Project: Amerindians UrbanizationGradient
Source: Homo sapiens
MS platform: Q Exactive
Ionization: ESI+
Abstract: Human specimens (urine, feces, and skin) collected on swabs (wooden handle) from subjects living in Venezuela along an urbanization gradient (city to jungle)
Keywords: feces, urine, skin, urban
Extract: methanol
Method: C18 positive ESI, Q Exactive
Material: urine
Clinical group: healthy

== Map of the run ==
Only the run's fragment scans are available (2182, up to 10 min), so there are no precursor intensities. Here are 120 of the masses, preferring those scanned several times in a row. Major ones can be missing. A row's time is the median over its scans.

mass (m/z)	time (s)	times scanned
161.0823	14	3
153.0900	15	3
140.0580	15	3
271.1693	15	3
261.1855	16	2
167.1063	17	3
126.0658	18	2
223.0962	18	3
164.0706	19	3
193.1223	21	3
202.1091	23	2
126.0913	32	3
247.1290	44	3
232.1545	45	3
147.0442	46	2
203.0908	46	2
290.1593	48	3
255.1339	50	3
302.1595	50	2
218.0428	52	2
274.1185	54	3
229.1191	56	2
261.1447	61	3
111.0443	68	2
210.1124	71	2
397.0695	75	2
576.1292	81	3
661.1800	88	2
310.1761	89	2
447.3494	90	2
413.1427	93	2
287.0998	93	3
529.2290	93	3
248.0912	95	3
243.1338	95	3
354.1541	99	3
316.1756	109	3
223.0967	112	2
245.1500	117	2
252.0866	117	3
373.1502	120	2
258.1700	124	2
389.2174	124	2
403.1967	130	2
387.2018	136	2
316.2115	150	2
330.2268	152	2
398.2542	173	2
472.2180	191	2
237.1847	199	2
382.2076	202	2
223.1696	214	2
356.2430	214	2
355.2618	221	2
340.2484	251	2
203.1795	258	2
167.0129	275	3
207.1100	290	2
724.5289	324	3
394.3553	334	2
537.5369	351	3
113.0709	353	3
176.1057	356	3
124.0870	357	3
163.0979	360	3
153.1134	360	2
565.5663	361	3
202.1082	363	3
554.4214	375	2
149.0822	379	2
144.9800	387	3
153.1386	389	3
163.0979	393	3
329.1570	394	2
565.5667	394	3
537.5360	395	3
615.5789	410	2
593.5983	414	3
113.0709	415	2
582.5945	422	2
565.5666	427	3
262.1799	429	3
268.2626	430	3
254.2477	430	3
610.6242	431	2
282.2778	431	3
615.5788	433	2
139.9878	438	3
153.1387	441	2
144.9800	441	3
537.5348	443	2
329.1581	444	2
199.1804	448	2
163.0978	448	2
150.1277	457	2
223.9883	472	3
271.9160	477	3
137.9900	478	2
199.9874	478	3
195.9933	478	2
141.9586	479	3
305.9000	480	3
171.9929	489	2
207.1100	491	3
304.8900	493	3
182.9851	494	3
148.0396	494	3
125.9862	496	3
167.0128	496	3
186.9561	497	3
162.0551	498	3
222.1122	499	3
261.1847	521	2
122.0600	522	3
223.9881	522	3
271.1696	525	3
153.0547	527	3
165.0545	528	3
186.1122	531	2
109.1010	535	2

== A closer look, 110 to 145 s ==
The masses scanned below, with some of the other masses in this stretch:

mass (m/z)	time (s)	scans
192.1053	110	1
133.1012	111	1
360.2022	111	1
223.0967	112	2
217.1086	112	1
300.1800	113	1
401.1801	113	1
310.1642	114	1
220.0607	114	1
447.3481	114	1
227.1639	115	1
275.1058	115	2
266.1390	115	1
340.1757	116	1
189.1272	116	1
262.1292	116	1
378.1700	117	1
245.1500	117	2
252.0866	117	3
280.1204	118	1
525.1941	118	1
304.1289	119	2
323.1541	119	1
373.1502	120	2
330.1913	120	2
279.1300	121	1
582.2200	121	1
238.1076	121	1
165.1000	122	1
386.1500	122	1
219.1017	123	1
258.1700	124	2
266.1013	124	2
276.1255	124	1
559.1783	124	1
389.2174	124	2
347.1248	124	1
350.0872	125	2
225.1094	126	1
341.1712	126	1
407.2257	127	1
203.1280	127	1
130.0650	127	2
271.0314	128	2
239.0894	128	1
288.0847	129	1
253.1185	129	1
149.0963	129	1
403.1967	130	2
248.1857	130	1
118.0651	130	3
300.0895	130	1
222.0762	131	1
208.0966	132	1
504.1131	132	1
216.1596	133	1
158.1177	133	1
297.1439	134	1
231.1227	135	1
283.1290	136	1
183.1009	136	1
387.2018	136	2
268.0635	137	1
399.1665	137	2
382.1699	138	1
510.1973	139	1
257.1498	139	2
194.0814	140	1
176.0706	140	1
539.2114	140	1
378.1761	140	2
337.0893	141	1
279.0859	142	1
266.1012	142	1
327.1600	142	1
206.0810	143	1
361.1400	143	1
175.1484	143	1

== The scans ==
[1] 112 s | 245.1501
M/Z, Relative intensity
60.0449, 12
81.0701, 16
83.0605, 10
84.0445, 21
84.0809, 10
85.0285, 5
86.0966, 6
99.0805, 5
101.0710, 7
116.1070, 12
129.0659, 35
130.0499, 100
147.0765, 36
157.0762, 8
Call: [M+H]+ of C11H20N2O4; best candidate, uncertain: isocaproylglutamine, CC(C)CCC(=O)NC(CCC(N)=O)C(=O)O. (p = 0.61). Class: Carboxylic acids and derivatives.
Possible structures for C11H20N2O4 [M+H]+ (probability): isocaproylglutamine, CC(C)CCC(=O)NC(CCC(N)=O)C(=O)O, p=61%; hexanoylglutamine, CCCCCC(=O)NC(CCC(N)=O)C(=O)O, p=17%; something else, p=22%
Peaks: 60.0449 C2H6NO+; 81.0701 C6H9+; 83.0605 C4H7N2+; 84.0445 C4H6NO+; 84.0809 C5H10N+; 85.0285 C4H5O2+; 86.0966 C5H12N+; 99.0805 C6H11O+; 101.0710 C4H9N2O+; 116.1070 C6H14NO+; 129.0659 C5H9N2O2+; 130.0499 C5H8NO3+; 147.0765 C5H11N2O3+ loss of C6H10O; 157.0762 C10H9N2+

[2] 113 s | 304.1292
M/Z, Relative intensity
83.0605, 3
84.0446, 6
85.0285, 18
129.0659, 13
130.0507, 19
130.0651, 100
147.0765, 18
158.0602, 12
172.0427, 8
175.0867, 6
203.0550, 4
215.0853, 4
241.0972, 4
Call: Likely indol-3-ylacetylglutamine, NC(=O)CCC(NC(=O)Cc1c[nH]c2ccccc12)C(=O)O (C15H17N3O4, [M+H]+). (p = 0.71). Class: Carboxylic acids and derivatives.
Possible structures for C15H17N3O4 [M+H]+ (probability): indol-3-ylacetylglutamine, NC(=O)CCC(NC(=O)Cc1c[nH]c2ccccc12)C(=O)O, p=71%; something else, p=29%
Peaks: 84.0446 C4H6NO+; 85.0285 C4H5O2+; 129.0659 C5H9N2O2+; 130.0507 C5H8NO3+ (piece *C(CCC(N)=O)C(=O)O); 130.0651 C9H8N+ indolylmethyl (quinolinium); 147.0765 C5H11N2O3+ (piece *NC(CCC(N)=O)C(=O)O); 158.0602 C10H8NO+ (piece *C(=O)Cc1c[nH]c2ccccc12); 175.0867 C10H11N2O+ (piece *NC(=O)Cc1c[nH]c2ccccc12); 241.0972 C14H13N2O2+ loss of CH5NO2

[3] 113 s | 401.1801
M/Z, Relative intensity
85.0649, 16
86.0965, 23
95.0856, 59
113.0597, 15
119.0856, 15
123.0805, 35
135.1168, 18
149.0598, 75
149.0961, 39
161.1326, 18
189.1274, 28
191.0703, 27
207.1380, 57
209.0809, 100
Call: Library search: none. No formula scored well. By mass alone: 161.1326 C12H17+, 135.1168 C10H15+, 119.0856 C9H11+, 95.0856 C7H11+, 86.0965 C5H12N+. Often a marker: 86.0965 (leucine or isoleucine immonium); isomers are possible.

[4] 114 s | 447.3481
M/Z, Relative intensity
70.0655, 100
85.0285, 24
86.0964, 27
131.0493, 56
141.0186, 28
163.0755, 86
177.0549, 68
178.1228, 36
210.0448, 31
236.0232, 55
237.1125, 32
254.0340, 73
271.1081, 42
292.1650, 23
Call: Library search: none. No formula scored well. By mass alone: 86.0964 C5H12N+, 85.0285 C4H5O2+, 70.0655 C4H8N+. Often a marker: 86.0964 (leucine or isoleucine immonium), 70.0655 (proline immonium); isomers are possible.

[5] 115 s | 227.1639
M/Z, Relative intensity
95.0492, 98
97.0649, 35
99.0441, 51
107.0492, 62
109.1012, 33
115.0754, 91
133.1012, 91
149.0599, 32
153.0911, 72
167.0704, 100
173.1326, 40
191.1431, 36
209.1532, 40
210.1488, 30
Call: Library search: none. No formula scored well. Mass differences fit H2O to 209.1532, 2 H2O to 191.1431, 3 H2O to 173.1326. By mass alone: 109.1012 C8H13+.

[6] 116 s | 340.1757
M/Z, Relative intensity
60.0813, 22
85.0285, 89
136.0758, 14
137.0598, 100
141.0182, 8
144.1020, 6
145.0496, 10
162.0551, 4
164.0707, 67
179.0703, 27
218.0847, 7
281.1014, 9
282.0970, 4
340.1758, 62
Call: Ion C17H26NO6+, likely [M+H]+ of C17H25NO6; structure open. (p = 0.86). Class: Fatty Acyls.
Possible structures for C17H25NO6 [M+H]+ (probability): COc1cc(CCC(=O)OC(CC(=O)[O-])C[N+](C)(C)C)ccc1O (in silico), p=16%; something else, p=84%
Peaks: 60.0813 C3H10N+; 85.0285 C4H5O2+; 136.0758 C8H10NO+; 137.0598 C8H9O2+; 141.0182 C6H5O4+; 144.1020 C7H14NO2+; 145.0496 C6H9O4+; 164.0707 C9H10NO2+; 179.0703 C10H11O3+; 281.1014 C14H17O6+ loss of C3H9N; 282.0970 C13H16NO6+ loss of C4H10; 340.1758 C17H26NO6+ (precursor)

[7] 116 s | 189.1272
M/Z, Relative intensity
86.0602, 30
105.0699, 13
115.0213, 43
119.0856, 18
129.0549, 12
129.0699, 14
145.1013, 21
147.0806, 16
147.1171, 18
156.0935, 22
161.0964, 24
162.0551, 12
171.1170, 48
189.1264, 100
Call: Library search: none. No formula scored well. Mass differences fit H2O to 171.1170, C2H4 to 161.0964, C2H2O to 147.1171, C3H6 to 147.0806. By mass alone: 171.1170 C13H15+, 147.1171 C11H15+, 145.1013 C11H13+, 129.0699 C10H9+, 119.0856 C9H11+, 105.0699 C8H9+.

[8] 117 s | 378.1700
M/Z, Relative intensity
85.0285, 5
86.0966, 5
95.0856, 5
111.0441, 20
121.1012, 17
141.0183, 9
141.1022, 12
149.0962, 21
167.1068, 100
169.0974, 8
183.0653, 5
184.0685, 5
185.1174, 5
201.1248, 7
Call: Ion C15H28N3O6S+, likely [M+H]+ of C15H27N3O6S; structure open. This scan alone may not settle the call. (p = 0.91).
Peaks: 85.0285 C4H5O2+; 86.0966 C5H12N+; 95.0856 C7H11+; 111.0441 C6H7O2+; 121.1012 C9H13+; 141.0183 C6H5O4+; 141.1022 C7H13N2O+; 149.0962 C10H13O+; 167.1068 C10H15O2+; 169.0974 C8H13N2O2+; 183.0653 C9H11O4+; 185.1174 C10H17O3+

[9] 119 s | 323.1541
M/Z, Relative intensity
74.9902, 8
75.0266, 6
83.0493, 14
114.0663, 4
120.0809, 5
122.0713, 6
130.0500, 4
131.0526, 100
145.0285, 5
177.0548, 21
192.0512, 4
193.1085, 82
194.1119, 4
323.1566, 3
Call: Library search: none. No formula scored well. By mass alone: 120.0809 C8H10N+, 83.0493 C5H7O+.

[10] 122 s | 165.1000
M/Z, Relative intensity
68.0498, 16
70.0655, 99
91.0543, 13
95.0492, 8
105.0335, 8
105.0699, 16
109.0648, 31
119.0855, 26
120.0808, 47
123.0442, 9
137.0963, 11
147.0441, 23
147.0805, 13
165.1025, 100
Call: Ion C9H13N2O+, likely [M+H]+ of C9H12N2O; structure open. (p = 0.86).
Peaks: 68.0498 C4H6N+ loss of C5H7NO; 70.0655 C4H8N+ loss of C5H5NO; 91.0543 C7H7+ loss of C2H6N2O; 95.0492 C6H7O+ loss of C3H6N2; 105.0335 C7H5O+ loss of C2H8N2; 105.0699 C8H9+ loss of CH4N2O; 109.0648 C7H9O+ loss of C2H4N2; 120.0808 C8H10N+ loss of CH3NO; 165.1025 C9H13N2O+ (precursor)

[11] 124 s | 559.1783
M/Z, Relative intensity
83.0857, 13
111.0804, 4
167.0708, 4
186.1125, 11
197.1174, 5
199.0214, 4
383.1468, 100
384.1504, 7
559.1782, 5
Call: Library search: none. No formula scored well. Mass differences fit C6H8O6 to 383.1468. By mass alone: 83.0857 C6H11+.

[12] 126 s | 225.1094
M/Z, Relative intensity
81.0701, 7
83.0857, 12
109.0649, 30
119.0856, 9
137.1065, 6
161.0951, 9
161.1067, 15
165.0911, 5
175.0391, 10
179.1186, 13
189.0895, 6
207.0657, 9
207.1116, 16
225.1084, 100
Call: Ion C10H18NaO4+, likely [M+Na]+ of C10H18O4; structure open. Another ion of the same compound would help confirm this. (p = 0.90).
Peaks: 81.0701 C6H9+; 83.0857 C6H11+; 109.0649 C7H9O+; 119.0856 C9H11+; 165.0911 C10H13O2+; 225.1084 C10H18NaO4+ (precursor)

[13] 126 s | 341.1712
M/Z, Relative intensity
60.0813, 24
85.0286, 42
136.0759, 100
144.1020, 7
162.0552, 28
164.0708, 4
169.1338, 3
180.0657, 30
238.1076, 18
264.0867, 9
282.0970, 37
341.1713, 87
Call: Ion formula probably C16H25N2O6+. (p = 0.66).
Peaks: 60.0813 C3H10N+; 85.0286 C4H5O2+; 136.0759 C8H10NO+; 144.1020 C7H14NO2+; 162.0552 C9H8NO2+; 180.0657 C9H10NO3+; 238.1076 C12H16NO4+; 264.0867 C13H14NO5+; 282.0970 C13H16NO6+ loss of C3H9N; 341.1713 C16H25N2O6+ (precursor)

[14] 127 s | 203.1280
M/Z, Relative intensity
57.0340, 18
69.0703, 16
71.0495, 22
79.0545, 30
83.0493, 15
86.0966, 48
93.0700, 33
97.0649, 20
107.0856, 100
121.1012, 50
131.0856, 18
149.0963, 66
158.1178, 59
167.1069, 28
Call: Elutes with scan 12, and the two masses fit one molecule, C10H18O4, as [M+Na]+ there and [M+H]+ here. Without that clue: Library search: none. No formula scored well. Mass differences fit 2 H2O to 167.1069, 3 H2O to 149.0963. By mass alone: 86.0966 C5H12N+, 83.0493 C5H7O+, 71.0495 C4H7O+, 69.0703 C5H9+, 57.0340 C3H5O+. Often a marker: 86.0966 (leucine or isoleucine immonium); isomers are possible.

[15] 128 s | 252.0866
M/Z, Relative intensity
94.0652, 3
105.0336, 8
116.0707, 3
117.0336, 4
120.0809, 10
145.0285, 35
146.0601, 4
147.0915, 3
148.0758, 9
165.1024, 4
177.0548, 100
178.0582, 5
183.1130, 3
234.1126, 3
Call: [M+H]+ of C12H13NO5; a weak lead is N-feruloylglycine, COc1cc(C=CC(=O)NCC(=O)O)ccc1O or something close to it. (p = 0.50).
Possible structures for C12H13NO5 [M+H]+ (probability): N-feruloylglycine, COc1cc(C=CC(=O)NCC(=O)O)ccc1O, p=41%; COc1cc(C=CC(=O)O)ccc1OC(=O)CN (in silico), p=4%; something else, p=55%
Peaks: 105.0336 C7H5O+; 120.0809 C8H10N+; 145.0285 C9H5O2+; 146.0601 C9H8NO+; 148.0758 C9H10NO+; 177.0548 C10H9O3+ loss of C2H5NO2

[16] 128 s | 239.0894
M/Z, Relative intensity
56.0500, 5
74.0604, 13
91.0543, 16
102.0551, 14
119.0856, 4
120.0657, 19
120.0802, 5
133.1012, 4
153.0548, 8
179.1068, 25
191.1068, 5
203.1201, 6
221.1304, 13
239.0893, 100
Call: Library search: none. No formula scored well. By mass alone: 120.0802 C8H10N+, 120.0657 C4H10NO3+, 102.0551 C4H8NO2+, 74.0604 C3H8NO+, 56.0500 C3H6N+. Often a marker: 120.0802 (phenylalanine immonium); isomers are possible.

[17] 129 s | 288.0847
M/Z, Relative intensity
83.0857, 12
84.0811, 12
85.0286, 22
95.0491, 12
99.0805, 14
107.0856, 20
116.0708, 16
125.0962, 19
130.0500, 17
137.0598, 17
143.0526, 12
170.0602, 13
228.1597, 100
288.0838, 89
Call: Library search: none. No formula scored well. By mass alone: 130.0500 C5H8NO3+, 116.0708 C5H10NO2+, 107.0856 C8H11+, 85.0286 C4H5O2+, 84.0811 C5H10N+, 83.0857 C6H11+.

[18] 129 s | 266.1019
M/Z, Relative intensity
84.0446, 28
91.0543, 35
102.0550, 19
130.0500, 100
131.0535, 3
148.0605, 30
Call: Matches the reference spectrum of N-Phenylacetylglutamic acid. Formula C13H15NO5, ion [M+H]+, structure O=C(O)CCC(NC(=O)Cc1ccccc1)C(=O)O. Belongs to Organic acids and derivatives / Carboxylic acids and derivatives.
Peaks: 84.0446 C4H6NO+; 91.0543 C7H7+ benzyl/tropylium; 102.0550 C4H8NO2+; 130.0500 C5H8NO3+; 148.0605 C5H10NO4+ (piece *NC(CCC(=O)O)C(=O)O)

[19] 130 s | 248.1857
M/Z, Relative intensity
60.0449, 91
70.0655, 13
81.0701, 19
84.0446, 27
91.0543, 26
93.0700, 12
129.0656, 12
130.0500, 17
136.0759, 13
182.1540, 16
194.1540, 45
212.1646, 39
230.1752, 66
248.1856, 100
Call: Tentatively the lipid SPB 12:1;O4 (C12H25NO4, [M+H]+). (p = 0.55).
Peaks: 60.0449 C2H6NO+; 70.0655 C4H8N+; 81.0701 C6H9+; 84.0446 C4H6NO+; 91.0543 C7H7+; 93.0700 C7H9+; 130.0500 C5H8NO3+; 136.0759 C8H10NO+; 182.1540 C11H20NO+; 194.1540 C12H20NO+ loss of 3 H2O; 212.1646 C12H22NO2+ loss of 2 H2O; 230.1752 C12H24NO3+ loss of H2O; 248.1856 C12H26NO4+ (precursor)

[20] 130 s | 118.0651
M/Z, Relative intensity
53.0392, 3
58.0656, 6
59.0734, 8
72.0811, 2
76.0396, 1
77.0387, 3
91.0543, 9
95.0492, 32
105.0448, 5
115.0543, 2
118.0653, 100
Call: The ion is C8H8N+.

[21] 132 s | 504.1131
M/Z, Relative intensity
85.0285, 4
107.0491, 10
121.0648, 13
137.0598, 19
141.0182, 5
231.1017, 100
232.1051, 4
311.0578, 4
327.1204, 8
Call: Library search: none. Formula candidates: C15H28N3O12P2+ 0.13.

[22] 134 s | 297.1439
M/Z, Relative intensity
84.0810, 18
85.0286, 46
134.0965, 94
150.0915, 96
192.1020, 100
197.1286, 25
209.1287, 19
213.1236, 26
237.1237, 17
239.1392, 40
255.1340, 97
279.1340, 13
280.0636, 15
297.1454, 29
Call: Ion C14H21N2O5+, likely [M+H]+ of C14H20N2O5; structure open. (p = 0.89). Class: Carboxylic acids and derivatives.
Peaks: 84.0810 C5H10N+; 85.0286 C4H5O2+; 134.0965 C9H12N+; 150.0915 C9H12NO+; 192.1020 C11H14NO2+; 197.1286 C10H17N2O2+; 209.1287 C11H17N2O2+ loss of C3H4O3; 213.1236 C10H17N2O3+ loss of C4H4O2; 237.1237 C12H17N2O3+ loss of C2H4O2; 239.1392 C12H19N2O3+ loss of C2H2O2; 255.1340 C12H19N2O4+ loss of C2H2O; 279.1340 C14H19N2O4+ loss of H2O; 297.1454 C14H21N2O5+ (precursor)

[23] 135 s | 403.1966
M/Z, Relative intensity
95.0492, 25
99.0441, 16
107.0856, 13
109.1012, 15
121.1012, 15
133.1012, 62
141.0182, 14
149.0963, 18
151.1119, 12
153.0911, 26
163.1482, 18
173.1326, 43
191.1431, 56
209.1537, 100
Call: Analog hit: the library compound | CC(=O)CCC1=C(C)C(OC2OC(CO)C(O)C(O)C2O)C(O)CC1(C)C | [M+H]+ | delta +13.9793 | +O -H2. So [M+H]+ of C19H30O9. Likely change: CH2 oxidized to a carbonyl. The formula is firmer than the structure.
Peaks: 95.0492 C6H7O+; 107.0856 C8H11+; 109.1012 C8H13+; 121.1012 C9H13+; 133.1012 C10H13+; 141.0182 C6H5O4+; 149.0963 C10H13O+; 151.1119 C10H15O+; 153.0911 C9H13O2+; 163.1482 C12H19+; 173.1326 C13H17+; 191.1431 C13H19O+; 209.1537 C13H21O2+

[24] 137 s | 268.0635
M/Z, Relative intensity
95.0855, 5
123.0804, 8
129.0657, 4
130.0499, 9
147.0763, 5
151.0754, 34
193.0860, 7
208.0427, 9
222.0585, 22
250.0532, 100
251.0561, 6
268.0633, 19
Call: Ion C12H14NO4S+, likely [M+H]+ of C12H13NO4S; structure open. (p = 0.88).
Peaks: 95.0855 C7H11+; 123.0804 C8H11O+; 130.0499 C5H8NO3+; 151.0754 C9H11O2+; 193.0860 C11H13O3+ loss of CHNOS; 208.0427 C10H10NO2S+ loss of C2H4O2; 222.0585 C11H12NO2S+ loss of CH2O2; 250.0532 C12H12NO3S+ loss of H2O; 268.0633 C12H14NO4S+ (precursor)

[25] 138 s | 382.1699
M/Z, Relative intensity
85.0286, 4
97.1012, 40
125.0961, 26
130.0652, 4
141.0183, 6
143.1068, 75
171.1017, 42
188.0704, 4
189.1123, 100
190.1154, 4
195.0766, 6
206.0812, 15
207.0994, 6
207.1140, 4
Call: Ion C15H28NO10+, likely [M+NH4]+ of C15H24O10; structure open. (p = 0.96).
Peaks: 85.0286 C4H5O2+; 97.1012 C7H13+; 125.0961 C8H13O+; 141.0183 C6H5O4+; 143.1068 C8H15O2+; 171.1017 C9H15O3+; 188.0704 C11H10NO2+; 189.1123 C9H17O4+; 206.0812 C11H12NO3+

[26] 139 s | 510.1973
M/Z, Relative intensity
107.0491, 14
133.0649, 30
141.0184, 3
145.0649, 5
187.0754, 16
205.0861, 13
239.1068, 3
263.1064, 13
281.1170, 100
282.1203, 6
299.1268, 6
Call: Ion C24H32NO11+, likely [M+NH4]+ of C24H28O11; structure open. (p = 0.98). Class: Lignan glycosides.
Peaks: 107.0491 C7H7O+; 133.0649 C9H9O+; 145.0649 C10H9O+; 187.0754 C12H11O2+; 205.0861 C12H13O3+; 263.1064 C18H15O2+; 281.1170 C18H17O3+; 299.1268 C18H19O4+

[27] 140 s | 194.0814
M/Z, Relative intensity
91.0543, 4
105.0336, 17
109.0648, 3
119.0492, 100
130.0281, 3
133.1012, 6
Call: The ion is C10H12NO3+. (p = 1.00).
Peaks: 105.0336 C7H5O+ loss of C3H7NO2; 119.0492 C8H7O+ loss of C2H5NO2

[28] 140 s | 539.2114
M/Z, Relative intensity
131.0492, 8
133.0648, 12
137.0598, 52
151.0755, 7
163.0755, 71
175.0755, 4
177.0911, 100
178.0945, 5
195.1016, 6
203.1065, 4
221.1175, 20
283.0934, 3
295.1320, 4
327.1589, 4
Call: Ion C26H35O12+, likely [M+H]+ of C26H34O12; structure open. (p = 0.99).
Peaks: 131.0492 C9H7O+; 133.0648 C9H9O+; 137.0598 C8H9O2+; 151.0755 C9H11O2+; 163.0755 C10H11O2+; 175.0755 C11H11O2+; 177.0911 C11H13O2+; 195.1016 C11H15O3+; 203.1065 C13H15O2+; 221.1175 C13H17O3+; 295.1320 C19H19O3+

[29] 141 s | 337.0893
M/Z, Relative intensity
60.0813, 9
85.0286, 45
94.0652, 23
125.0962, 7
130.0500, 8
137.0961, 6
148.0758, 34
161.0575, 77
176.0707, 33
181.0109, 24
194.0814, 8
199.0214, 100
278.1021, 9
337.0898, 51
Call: Ion C14H18NaO8+, likely [M+Na]+ of C14H18O8; structure open. (p = 0.99). Class: Organooxygen compounds.
Peaks: 85.0286 C4H5O2+; 125.0962 C8H13O+; 137.0961 C9H13O+; 161.0575 C8H10NaO2+; 181.0109 C6H6NaO5+; 199.0214 C6H8NaO6+; 337.0898 C14H18NaO8+ (precursor)

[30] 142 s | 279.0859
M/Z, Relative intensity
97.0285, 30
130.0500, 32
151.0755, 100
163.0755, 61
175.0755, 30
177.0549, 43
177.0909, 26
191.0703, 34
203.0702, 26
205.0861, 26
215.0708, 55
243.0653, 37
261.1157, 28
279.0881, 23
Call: Formula only (level 4): C14H14O6, [M+H]+.
Peaks: 97.0285 C5H5O2+; 151.0755 C9H11O2+; 163.0755 C10H11O2+; 175.0755 C11H11O2+; 177.0549 C10H9O3+; 177.0909 C11H13O2+; 191.0703 C11H11O3+ loss of C3H4O3; 203.0702 C12H11O3+ loss of C2H4O3; 205.0861 C12H13O3+ loss of C2H2O3; 215.0708 C13H11O3+ loss of CH2O2 + H2O; 243.0653 C14H11O4+ loss of 2 H2O; 279.0881 C14H15O6+ (precursor)

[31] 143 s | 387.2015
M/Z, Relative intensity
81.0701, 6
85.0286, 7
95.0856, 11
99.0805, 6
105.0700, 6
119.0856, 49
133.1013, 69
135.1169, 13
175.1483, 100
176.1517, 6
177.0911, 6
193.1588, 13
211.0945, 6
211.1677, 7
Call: Ion C19H31O8+, likely [M+H]+ of C19H30O8; structure open. (p = 0.82).
Peaks: 81.0701 C6H9+; 85.0286 C4H5O2+; 95.0856 C7H11+; 99.0805 C6H11O+; 105.0700 C8H9+; 119.0856 C9H11+; 133.1013 C10H13+; 135.1169 C10H15+; 175.1483 C13H19+; 177.0911 C11H13O2+; 193.1588 C13H21O+

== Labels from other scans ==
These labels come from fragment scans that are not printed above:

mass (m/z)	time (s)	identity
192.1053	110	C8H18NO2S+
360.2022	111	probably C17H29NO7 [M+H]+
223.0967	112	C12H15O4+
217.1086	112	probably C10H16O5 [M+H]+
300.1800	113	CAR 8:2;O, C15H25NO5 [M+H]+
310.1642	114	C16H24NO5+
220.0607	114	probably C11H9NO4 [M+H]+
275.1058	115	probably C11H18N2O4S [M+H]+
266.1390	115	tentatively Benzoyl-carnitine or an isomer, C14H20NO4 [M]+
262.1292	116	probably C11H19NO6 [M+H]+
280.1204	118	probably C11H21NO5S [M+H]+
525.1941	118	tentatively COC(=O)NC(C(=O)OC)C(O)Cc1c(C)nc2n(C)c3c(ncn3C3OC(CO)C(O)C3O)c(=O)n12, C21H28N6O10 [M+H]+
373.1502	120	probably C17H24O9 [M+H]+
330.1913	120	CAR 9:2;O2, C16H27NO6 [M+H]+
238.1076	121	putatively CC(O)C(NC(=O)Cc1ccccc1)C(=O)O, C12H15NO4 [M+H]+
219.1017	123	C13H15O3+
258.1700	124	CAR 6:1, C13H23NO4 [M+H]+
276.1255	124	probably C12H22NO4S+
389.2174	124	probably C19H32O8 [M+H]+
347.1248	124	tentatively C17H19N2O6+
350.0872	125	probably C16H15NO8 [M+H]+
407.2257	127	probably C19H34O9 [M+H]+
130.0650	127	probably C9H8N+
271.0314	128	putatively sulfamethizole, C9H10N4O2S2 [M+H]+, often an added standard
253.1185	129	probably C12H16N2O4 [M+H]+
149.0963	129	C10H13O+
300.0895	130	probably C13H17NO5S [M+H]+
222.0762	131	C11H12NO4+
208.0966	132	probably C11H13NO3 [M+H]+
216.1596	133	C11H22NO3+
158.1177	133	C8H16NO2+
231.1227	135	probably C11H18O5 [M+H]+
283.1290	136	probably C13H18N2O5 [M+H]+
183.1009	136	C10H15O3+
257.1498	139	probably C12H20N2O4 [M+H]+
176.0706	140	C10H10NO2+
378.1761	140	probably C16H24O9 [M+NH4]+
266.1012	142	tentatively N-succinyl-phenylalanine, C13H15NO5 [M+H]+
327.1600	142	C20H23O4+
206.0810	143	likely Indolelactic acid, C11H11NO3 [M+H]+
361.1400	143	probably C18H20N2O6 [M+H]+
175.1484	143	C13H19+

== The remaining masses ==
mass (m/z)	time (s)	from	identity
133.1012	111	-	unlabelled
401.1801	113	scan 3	unlabelled
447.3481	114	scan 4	unlabelled
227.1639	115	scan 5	unlabelled
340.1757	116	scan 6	probably C17H25NO6 [M+H]+
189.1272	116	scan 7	unlabelled
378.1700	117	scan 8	probably C15H27N3O6S [M+H]+
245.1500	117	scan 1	tentatively isocaproylglutamine, C11H20N2O4 [M+H]+
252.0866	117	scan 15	tentatively N-feruloylglycine or an isomer, C12H13NO5 [M+H]+
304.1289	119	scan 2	likely indol-3-ylacetylglutamine, C15H17N3O4 [M+H]+
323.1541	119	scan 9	unlabelled
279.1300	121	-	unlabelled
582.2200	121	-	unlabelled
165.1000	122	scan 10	probably C9H12N2O [M+H]+
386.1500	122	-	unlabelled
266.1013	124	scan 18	putatively N-Phenylacetylglutamic acid, C13H15NO5 [M+H]+
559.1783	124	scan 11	unlabelled
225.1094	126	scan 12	probably C10H18O4 [M+Na]+
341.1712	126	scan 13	tentatively C16H25N2O6+
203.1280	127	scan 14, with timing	probably [M+H]+ of the molecule that gives 225.1094 (C10H18O4)
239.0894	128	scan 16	unlabelled
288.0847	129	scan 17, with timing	probably [M+Na]+ of the molecule that gives 266.1013 (putatively N-Phenylacetylglutamic acid)
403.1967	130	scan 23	probably C19H30O9 [M+H]+
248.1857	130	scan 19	tentatively SPB 12:1;O4, C12H25NO4 [M+H]+
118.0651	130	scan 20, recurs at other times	probably C8H8N+ (perhaps background, or a peak's tail)
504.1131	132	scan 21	unlabelled
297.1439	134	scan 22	probably C14H20N2O5 [M+H]+
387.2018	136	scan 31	probably C19H30O8 [M+H]+
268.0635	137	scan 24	probably C12H13NO4S [M+H]+
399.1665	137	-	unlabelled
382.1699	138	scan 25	probably C15H24O10 [M+NH4]+
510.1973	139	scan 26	probably C24H28O11 [M+NH4]+
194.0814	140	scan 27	C10H12NO3+
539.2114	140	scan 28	probably C26H34O12 [M+H]+
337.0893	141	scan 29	probably C14H18O8 [M+Na]+
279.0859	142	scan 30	probably C14H14O6 [M+H]+

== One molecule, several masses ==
- At 124 s, 2 masses probably come from one molecule, putatively N-Phenylacetylglutamic acid (C13H15NO5): 266.1013 [M+H]+ and 288.0847 [M+Na]+.
- At 126 s, 2 masses probably come from one molecule, C10H18O4: 225.1094 [M+Na]+ and 203.1280 [M+H]+.